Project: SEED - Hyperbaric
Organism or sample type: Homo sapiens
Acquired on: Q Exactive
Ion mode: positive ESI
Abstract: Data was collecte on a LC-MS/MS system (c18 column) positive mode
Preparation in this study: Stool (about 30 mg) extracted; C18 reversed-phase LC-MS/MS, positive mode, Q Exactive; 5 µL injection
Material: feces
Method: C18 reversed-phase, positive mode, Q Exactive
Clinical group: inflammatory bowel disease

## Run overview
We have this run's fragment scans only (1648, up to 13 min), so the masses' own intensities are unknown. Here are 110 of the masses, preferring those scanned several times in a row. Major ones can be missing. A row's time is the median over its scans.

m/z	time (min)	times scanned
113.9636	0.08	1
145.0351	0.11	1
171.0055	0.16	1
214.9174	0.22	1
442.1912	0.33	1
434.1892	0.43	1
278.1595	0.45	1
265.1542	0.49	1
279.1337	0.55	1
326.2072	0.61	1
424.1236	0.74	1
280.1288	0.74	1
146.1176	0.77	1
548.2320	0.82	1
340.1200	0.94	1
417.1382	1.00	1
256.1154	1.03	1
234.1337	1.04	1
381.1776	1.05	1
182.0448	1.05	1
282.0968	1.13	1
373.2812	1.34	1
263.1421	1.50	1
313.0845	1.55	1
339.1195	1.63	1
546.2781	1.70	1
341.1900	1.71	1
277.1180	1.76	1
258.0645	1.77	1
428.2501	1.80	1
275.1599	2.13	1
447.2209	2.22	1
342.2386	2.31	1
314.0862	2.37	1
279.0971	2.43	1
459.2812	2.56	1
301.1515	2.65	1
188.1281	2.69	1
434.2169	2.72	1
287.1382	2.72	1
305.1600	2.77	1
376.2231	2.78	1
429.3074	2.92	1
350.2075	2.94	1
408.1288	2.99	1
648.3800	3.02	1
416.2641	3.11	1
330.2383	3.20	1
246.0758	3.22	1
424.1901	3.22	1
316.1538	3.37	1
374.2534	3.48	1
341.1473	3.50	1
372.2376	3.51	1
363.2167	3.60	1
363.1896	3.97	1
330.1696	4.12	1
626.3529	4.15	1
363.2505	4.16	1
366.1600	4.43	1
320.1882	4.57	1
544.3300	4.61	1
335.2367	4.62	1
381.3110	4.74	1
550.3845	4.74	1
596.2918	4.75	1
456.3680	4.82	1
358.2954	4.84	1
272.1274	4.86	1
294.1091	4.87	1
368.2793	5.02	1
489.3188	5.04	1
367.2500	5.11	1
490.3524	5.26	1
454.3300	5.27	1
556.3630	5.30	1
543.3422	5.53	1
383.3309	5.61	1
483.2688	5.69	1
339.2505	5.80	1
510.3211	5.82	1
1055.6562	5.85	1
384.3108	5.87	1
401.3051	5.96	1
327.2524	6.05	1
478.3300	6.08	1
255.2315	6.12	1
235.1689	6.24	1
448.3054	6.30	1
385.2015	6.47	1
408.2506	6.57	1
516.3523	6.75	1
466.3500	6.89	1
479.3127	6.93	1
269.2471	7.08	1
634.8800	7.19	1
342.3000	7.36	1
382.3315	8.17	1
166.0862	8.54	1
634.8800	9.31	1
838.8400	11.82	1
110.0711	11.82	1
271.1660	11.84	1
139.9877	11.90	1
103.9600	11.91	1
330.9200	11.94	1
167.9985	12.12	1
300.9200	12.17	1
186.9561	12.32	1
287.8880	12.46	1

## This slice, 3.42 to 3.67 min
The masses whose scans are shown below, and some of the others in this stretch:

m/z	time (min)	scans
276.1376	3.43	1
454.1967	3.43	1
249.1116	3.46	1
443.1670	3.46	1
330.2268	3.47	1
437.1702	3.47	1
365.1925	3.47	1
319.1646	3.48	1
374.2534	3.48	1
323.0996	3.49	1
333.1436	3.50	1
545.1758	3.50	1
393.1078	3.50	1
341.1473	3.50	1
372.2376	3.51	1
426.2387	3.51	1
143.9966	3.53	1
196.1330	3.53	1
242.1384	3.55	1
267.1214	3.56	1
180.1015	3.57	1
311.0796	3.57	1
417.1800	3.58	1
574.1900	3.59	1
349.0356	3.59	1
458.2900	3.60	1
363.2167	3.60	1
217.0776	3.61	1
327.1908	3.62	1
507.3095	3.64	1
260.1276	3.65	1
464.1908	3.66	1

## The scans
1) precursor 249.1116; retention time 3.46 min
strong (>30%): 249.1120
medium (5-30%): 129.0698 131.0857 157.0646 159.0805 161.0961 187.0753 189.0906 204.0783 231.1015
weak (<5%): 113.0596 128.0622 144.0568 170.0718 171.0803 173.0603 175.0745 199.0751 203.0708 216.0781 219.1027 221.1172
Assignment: Composition C14H17O4+; not identified further.
Annotated peaks: 113.0596: C6H9O2+; 128.0622: C10H8+•; 129.0698: C10H9+; 131.0857: C10H11+; 157.0646: C11H9O+ (C3H8O3 lost); 159.0805: C11H11O+ (C3H6O3 lost); 161.0961: C11H13O+ (C3H4O3 lost); 170.0718: C12H10O+•; 171.0803: C12H11O+ (C2H6O3 lost); 173.0603: C11H9O2+ (C3H8O2 lost); 175.0745: C11H11O2+ (C3H6O2 lost); 187.0753: C12H11O2+ (C2H6O2 lost); 189.0906: C12H13O2+ (C2H4O2 lost); 199.0751: C13H11O2+; 203.0708: C12H11O3+ (C2H6O lost); 204.0783: C12H12O3+•; 216.0781: C13H12O3+•; 221.1172: C13H17O3+ (CO lost); 231.1015: C14H15O3+ (H2O lost); 249.1120: precursor

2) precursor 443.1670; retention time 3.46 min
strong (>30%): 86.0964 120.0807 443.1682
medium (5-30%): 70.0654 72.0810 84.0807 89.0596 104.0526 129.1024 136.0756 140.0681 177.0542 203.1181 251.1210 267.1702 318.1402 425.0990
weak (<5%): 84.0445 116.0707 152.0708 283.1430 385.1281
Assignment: Small ions: 152.0708 C8H10NO2+, 136.0756 C8H10NO+, 129.1024 C6H13N2O+, 120.0807 C8H10N+, 116.0707 C5H10NO2+, 89.0596 C4H9O2+, 86.0964 C5H12N+, 84.0807 C5H10N+, 84.0445 C4H6NO+, 72.0810 C4H10N+, 70.0654 C4H8N+. Candidate ion formulas, none certain: C20H31N2O5S2+ 0.11.

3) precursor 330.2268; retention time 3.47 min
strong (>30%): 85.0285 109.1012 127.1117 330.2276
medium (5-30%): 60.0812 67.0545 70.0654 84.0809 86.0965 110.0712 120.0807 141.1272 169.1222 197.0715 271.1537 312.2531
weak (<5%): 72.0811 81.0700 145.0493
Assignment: Lipid: CAR 10:1;O (C17H31NO5, [M+H]+).
Annotated peaks: 60.0812: C3H10N+; 67.0545: C5H7+; 70.0654: C4H8N+; 72.0811: C4H10N+; 81.0700: C6H9+; 84.0809: C5H10N+; 85.0285: C4H5O2+; 86.0965: C5H12N+; 109.1012: C8H13+; 120.0807: C8H10N+; 127.1117: C8H15O+; 141.1272: C9H17O+; 145.0493: C6H9O4+; 169.1222: C10H17O2+; 271.1537: C14H23O5+ (C3H9N lost); 330.2276: precursor

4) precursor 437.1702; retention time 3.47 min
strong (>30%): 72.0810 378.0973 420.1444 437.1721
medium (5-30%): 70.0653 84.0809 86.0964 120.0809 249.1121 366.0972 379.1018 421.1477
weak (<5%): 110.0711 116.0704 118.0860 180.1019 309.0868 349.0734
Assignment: Best ion formula, uncertain: C24H25N2O6+.
Annotated peaks: 70.0653: C4H8N+; 72.0810: C4H10N+; 84.0809: C5H10N+; 86.0964: C5H12N+; 116.0704: C5H10NO2+; 118.0860: C5H12NO2+; 120.0809: C8H10N+; 180.1019: C10H14NO2+; 249.1121: C14H17O4+; 309.0868: C17H13N2O4+; 366.0972: C20H16NO6+ (C4H9N lost); 378.0973: C21H16NO6+ (C3H9N lost); 420.1444: C24H22NO6+ (NH3 lost); 437.1721: precursor

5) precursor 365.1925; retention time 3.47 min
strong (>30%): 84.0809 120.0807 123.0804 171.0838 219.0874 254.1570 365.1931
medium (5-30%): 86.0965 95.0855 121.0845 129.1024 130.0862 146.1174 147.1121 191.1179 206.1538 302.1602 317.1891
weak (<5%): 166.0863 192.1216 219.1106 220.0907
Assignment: Ion C16H33N2O3S2+, likely [M+H]+ of C16H32N2O3S2; structure open. Likely class: Carboxylic acids and derivatives.
Annotated peaks: 84.0809: C5H10N+; 86.0965: C5H12N+; 95.0855: C7H11+; 120.0807: C8H10N+; 123.0804: C8H11O+; 129.1024: C6H13N2O+; 130.0862: C6H12NO2+; 146.1174: C7H16NO2+; 147.1121: C6H15N2O2+; 166.0863: C9H12NO2+; 171.0838: C9H15OS+; 191.1179: C11H15N2O+; 206.1538: C13H20NO+; 219.0874: C10H19OS2+; 254.1570: C14H24NOS+; 302.1602: C15H28NOS2+ (CH5NO2 lost); 317.1891: C15H29N2O3S+ (CH4S lost); 365.1931: precursor
Candidates for C16H32N2O3S2 [M+H]+, with the chance of each: CSCCC(CCCCC(=O)NCCCCC(N)C(=O)O)SC (in silico): 0.18; other: 0.82

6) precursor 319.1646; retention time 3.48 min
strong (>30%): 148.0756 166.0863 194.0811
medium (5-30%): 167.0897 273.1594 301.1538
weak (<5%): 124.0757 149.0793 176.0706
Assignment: Ion C17H23N2O4+, likely [M+H]+ of C17H22N2O4; structure open.
Annotated peaks: 124.0757: C7H10NO+; 148.0756: C9H10NO+; 166.0863: C9H12NO2+; 176.0706: C10H10NO2+; 194.0811: C10H12NO3+; 273.1594: C16H21N2O2+ (CH2O2 lost); 301.1538: C17H21N2O3+ (H2O lost)

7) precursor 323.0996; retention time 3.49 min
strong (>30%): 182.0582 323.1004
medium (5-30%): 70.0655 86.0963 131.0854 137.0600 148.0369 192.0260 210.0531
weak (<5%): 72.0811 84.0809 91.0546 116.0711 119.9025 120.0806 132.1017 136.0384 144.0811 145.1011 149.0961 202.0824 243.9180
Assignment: Best ion formula, uncertain: C16H16N2NaO4+.
Annotated peaks: 70.0655: C4H8N+; 72.0811: C4H10N+; 84.0809: C5H10N+; 91.0546: C7H7+; 116.0711: C5H10NO2+; 120.0806: C8H10N+; 131.0854: C10H11+; 136.0384: C7H6NO2+; 137.0600: C8H9O2+; 144.0811: C10H10N+; 145.1011: C11H13+; 148.0369: C6H7NNaO2+; 149.0961: C10H13O+; 182.0582: C10H9NNaO+; 192.0260: C7H7NNaO4+; 210.0531: C11H9NNaO2+; 323.1004: precursor

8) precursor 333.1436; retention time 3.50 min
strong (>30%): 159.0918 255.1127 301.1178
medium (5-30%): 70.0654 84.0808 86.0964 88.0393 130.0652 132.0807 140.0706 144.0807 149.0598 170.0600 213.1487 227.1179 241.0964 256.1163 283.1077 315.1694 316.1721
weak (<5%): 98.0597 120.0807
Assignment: Ion C17H21N2O5+, likely [M+H]+ of C17H20N2O5; structure open. Likely class: Carboxylic acids and derivatives.
Annotated peaks: 70.0654: C4H8N+; 84.0808: C5H10N+; 86.0964: C5H12N+; 88.0393: C3H6NO2+; 98.0597: C5H8NO+; 120.0807: C8H10N+; 130.0652: C9H8N+; 132.0807: C9H10N+; 140.0706: C7H10NO2+; 144.0807: C10H10N+; 149.0598: C9H9O2+; 159.0918: C10H11N2+; 170.0600: C11H8NO+; 227.1179: C14H15N2O+; 241.0964: C14H13N2O2+ (C3H8O3 lost); 255.1127: C15H15N2O2+ (C2H6O3 lost); 283.1077: C16H15N2O3+; 301.1178: C16H17N2O4+ (CH4O lost)

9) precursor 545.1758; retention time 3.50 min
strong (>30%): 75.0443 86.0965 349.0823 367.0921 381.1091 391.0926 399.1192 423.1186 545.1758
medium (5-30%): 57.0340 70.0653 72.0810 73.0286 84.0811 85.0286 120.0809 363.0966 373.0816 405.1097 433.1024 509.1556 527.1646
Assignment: Losses from the precursor: H2O to 527.1646, 2 H2O to 509.1556, C6H10O4 to 399.1192. Small ions: 120.0809 C8H10N+, 86.0965 C5H12N+, 85.0286 C4H5O2+, 84.0811 C5H10N+, 75.0443 C3H7O2+, 73.0286 C3H5O2+, 72.0810 C4H10N+, 70.0653 C4H8N+, 57.0340 C3H5O+.

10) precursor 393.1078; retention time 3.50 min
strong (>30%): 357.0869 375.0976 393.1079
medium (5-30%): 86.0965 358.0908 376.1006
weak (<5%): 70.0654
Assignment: Best ion formula, uncertain: C21H17N2O6+.
Annotated peaks: 70.0654: C4H8N+; 357.0869: C21H13N2O4+ (2 H2O lost); 375.0976: C21H15N2O5+ (H2O lost); 393.1079: precursor
Candidates for C21H16N2O6 [M+H]+, with the chance of each: O=C(O)c1cc(Nc2ccccc2C(=O)O)cc(Nc2ccccc2C(=O)O)c1 (in silico): 0.05; 2-anilino-5-(4-carboxyanilino)terephthalic acid, O=C(O)c1ccc(Nc2cc(C(=O)O)c(Nc3ccccc3)cc2C(=O)O)cc1: 0.04; 2,6-bis(2-carboxyanilino)benzoic acid, O=C(O)c1ccccc1Nc1cccc(Nc2ccccc2C(=O)O)c1C(=O)O: 0.03; other: 0.88

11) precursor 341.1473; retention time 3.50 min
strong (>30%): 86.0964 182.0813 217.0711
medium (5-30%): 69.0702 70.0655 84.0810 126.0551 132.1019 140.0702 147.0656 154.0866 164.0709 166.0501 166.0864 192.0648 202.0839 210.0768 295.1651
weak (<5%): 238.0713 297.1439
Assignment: Elutes with scan 6, and the two masses fit one molecule, C17H22N2O4, as [M+H]+ there and [M+Na]+ here. From this scan alone: Small ions: 154.0866 C8H12NO2+, 132.1019 C6H14NO2+, 126.0551 C6H8NO2+, 86.0964 C5H12N+, 84.0810 C5H10N+, 70.0655 C4H8N+, 69.0702 C5H9+.

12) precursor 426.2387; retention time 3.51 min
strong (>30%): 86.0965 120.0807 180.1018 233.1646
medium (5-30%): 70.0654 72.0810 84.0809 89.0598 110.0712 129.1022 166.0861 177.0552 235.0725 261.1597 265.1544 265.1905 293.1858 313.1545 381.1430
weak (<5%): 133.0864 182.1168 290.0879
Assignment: Candidate ion formulas, none certain: C24H32N3O4+ 0.77. Top candidate: [M+H]+ of C24H31N3O4. Under C24H32N3O4+: fragments: 313.1545 C18H21N2O3+, 293.1858 C16H25N2O3+, 265.1905 C15H25N2O2+, 265.1544 C14H21N2O3+, 261.1597 C15H21N2O2+, 233.1646 C14H21N2O+, 182.1168 C10H16NO2+, 180.1018 C10H14NO2+, 177.0552 C10H9O3+, 166.0861 C9H12NO2+, 129.1022 C6H13N2O+, 120.0807 C8H10N+, 110.0712 C5H8N3+, 86.0965 C5H12N+, 84.0809 C5H10N+, 72.0810 C4H10N+, 70.0654 C4H8N+.

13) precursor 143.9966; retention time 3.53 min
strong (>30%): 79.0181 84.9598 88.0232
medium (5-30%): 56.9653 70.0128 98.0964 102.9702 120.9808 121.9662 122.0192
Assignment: Small ions: 79.0181 C5H3O+.

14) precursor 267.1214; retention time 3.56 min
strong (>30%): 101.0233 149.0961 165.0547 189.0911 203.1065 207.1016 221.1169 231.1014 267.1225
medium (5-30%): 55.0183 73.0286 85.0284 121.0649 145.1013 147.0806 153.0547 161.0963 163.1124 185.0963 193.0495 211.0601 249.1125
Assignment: Best ion formula, uncertain: C14H19O5+. A better scan would help confirm this.
Annotated peaks: 55.0183: C3H3O+; 73.0286: C3H5O2+; 85.0284: C4H5O2+; 101.0233: C4H5O3+; 121.0649: C8H9O+; 145.1013: C11H13+; 147.0806: C10H11O+; 149.0961: C10H13O+; 153.0547: C8H9O3+; 161.0963: C11H13O+; 163.1124: C11H15O+; 165.0547: C9H9O3+; 185.0963: C13H13O+; 189.0911: C12H13O2+ (C2H6O3 lost); 193.0495: C10H9O4+ (C4H10O lost); 203.1065: C13H15O2+ (CH2O2 + H2O lost); 207.1016: C12H15O3+ (C2H4O2 lost); 211.0601: C10H11O5+ (C4H8 lost); 221.1169: C13H17O3+ (CH2O2 lost); 231.1014: C14H15O3+ (2 H2O lost); 249.1125: C14H17O4+ (H2O lost); 267.1225: precursor

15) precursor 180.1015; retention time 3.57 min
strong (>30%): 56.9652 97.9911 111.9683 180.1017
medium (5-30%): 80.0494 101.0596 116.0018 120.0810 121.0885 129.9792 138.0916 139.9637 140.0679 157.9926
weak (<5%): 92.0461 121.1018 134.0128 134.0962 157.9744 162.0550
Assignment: Composition C10H14NO2+; not identified further. A better scan would help confirm this. Much of the strong signal is not assigned to this ion.

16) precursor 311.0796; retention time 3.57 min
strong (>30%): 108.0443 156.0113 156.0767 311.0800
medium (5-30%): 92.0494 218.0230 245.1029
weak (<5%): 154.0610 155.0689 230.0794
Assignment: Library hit: Sulfadimethoxine; C12H14N4O4S; [M+H]+; COc1cc(NS(=O)(=O)c2ccc(N)cc2)nc(OC)n1. The spectrum does not separate it from Sulfadoxine (COc1ncnc(NS(=O)(=O)c2ccc(N)cc2)c1OC).
Annotated peaks: 92.0494: C6H6N+; 108.0443: C6H6NO+; 154.0610: C6H8N3O2+; 156.0113: C6H6NO2S+; 156.0767: C6H10N3O2+; 218.0230: C6H8N3O4S+ (C6H7N lost); 245.1029: C12H13N4O2+ (H2O2S lost); 311.0800: precursor

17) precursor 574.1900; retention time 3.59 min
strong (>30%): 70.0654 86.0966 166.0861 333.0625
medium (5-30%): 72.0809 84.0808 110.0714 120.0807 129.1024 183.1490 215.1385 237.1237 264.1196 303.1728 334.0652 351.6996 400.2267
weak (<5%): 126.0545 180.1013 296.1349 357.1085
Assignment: Small ions: 129.1024 C6H13N2O+, 120.0807 C8H10N+, 110.0714 C5H8N3+, 86.0966 C5H12N+, 84.0808 C5H10N+, 72.0809 C4H10N+, 70.0654 C4H8N+.

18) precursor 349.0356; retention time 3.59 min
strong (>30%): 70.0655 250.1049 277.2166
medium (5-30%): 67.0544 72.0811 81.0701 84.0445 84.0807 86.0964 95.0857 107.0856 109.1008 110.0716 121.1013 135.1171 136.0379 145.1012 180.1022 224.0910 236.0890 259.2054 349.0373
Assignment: Comes out with scan 16, and together they fit one molecule, C12H14N4O4S, as [M+H]+ there and [M+K]+ here. So this ion is probably C12H14KN4O4S+.
Annotated peaks: 67.0544: C5H7+; 70.0655: C4H8N+; 72.0811: C4H10N+; 81.0701: C6H9+; 84.0445: C4H6NO+; 84.0807: C5H10N+; 95.0857: C7H11+; 107.0856: C8H11+; 109.1008: C8H13+; 110.0716: C5H8N3+; 121.1013: C9H13+; 180.1022: C10H14NO2+; 224.0910: C11H14NO4+; 349.0373: precursor

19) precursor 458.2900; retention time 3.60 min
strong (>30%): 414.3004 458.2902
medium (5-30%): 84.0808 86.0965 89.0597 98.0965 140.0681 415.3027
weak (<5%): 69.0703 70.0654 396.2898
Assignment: Losses from the precursor: CO2 to 414.3004. Candidate ion formulas, none certain: C27H40NO5+ 0.73. Under C27H40NO5+: assigned product ions: 414.3004 C26H40NO3+, 396.2898 C26H38NO2+, 98.0965 C6H12N+, 86.0965 C5H12N+, 84.0808 C5H10N+, 70.0654 C4H8N+, 69.0703 C5H9+.

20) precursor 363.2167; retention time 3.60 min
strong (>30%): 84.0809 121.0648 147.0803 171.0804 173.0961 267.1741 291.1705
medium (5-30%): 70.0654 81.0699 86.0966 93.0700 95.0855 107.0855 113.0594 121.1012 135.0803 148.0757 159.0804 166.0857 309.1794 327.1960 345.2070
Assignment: Losses from the precursor: H2O to 345.2070, 2 H2O to 327.1960. Small ions: 135.0803 C9H11O+, 121.1012 C9H13+, 121.0648 C8H9O+, 107.0855 C8H11+, 95.0855 C7H11+, 93.0700 C7H9+, 86.0966 C5H12N+, 84.0809 C5H10N+, 81.0699 C6H9+, 70.0654 C4H8N+.

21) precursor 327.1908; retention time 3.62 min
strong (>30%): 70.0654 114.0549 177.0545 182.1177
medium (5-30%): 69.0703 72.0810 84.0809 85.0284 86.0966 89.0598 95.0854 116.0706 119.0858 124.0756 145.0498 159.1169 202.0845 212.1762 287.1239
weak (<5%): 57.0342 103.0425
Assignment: Best ion formula, uncertain: C16H27N2O5+. A better scan would help confirm this.
Annotated peaks: 57.0342: C3H5O+; 69.0703: C5H9+; 70.0654: C4H8N+; 72.0810: C4H10N+; 84.0809: C5H10N+; 85.0284: C4H5O2+; 86.0966: C5H12N+; 89.0598: C4H9O2+; 95.0854: C7H11+; 114.0549: C5H8NO2+; 116.0706: C5H10NO2+; 119.0858: C9H11+; 124.0756: C7H10NO+; 145.0498: C6H9O4+; 159.1169: C12H15+; 177.0545: C10H9O3+; 182.1177: C10H16NO2+

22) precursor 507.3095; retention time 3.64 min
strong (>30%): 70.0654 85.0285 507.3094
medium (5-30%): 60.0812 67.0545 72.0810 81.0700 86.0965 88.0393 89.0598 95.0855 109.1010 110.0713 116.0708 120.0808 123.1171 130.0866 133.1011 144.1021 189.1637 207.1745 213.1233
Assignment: Small ions: 144.1021 C7H14NO2+, 133.1011 C10H13+, 130.0866 C6H12NO2+, 123.1171 C9H15+, 120.0808 C8H10N+, 116.0708 C5H10NO2+, 110.0713 C5H8N3+, 109.1010 C8H13+, 95.0855 C7H11+, 89.0598 C4H9O2+, 88.0393 C3H6NO2+, 86.0965 C5H12N+, 85.0285 C4H5O2+, 81.0700 C6H9+, 72.0810 C4H10N+, 70.0654 C4H8N+, 67.0545 C5H7+, 60.0812 C3H10N+. Candidate ion formulas, none certain: C24H47N2O7S+ 0.20.

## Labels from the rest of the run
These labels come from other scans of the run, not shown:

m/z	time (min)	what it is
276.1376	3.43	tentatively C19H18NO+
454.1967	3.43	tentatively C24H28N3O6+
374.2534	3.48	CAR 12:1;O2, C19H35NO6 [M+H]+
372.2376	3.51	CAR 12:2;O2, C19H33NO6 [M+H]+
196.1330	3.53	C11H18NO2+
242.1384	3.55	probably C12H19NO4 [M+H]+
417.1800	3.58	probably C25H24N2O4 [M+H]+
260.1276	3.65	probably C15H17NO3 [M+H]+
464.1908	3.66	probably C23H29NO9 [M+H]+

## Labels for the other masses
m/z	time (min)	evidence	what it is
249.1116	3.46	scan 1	C14H17O4+
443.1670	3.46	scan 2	unassigned
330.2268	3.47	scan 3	CAR 10:1;O, C17H31NO5 [M+H]+
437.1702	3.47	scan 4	tentatively C24H25N2O6+
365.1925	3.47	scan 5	probably C16H32N2O3S2 [M+H]+
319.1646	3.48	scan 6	probably C17H22N2O4 [M+H]+
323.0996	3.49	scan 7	tentatively C16H16N2NaO4+
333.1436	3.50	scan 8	probably C17H20N2O5 [M+H]+
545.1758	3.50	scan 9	unassigned
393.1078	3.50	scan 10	tentatively C21H17N2O6+
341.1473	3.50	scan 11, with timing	probably [M+Na]+ of the molecule that gives 319.1646 (C17H22N2O4)
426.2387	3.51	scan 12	unassigned
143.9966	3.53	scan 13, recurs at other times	unassigned (perhaps background, or a peak's tail)
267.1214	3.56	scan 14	tentatively C14H19O5+
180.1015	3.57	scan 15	probably C10H14NO2+ (the spectrum may be mixed)
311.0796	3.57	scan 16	putatively Sulfadimethoxine or an isomer, C12H14N4O4S [M+H]+, often an added standard
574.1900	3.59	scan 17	unassigned
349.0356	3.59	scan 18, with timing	probably [M+K]+ of the molecule that gives 311.0796 (putatively Sulfadimethoxine or an isomer), often an added standard
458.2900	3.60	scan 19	unassigned
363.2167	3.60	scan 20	unassigned
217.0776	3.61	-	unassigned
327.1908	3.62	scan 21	tentatively C16H27N2O5+
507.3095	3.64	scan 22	unassigned

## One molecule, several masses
- At 3.48 min, 2 masses probably come from one molecule, C17H22N2O4: 319.1646 [M+H]+ and 341.1473 [M+Na]+.
- At 3.57 min, 2 masses probably come from one molecule, putatively Sulfadimethoxine or an isomer (C12H14N4O4S), often an added standard: 311.0796 [M+H]+ and 349.0356 [M+K]+.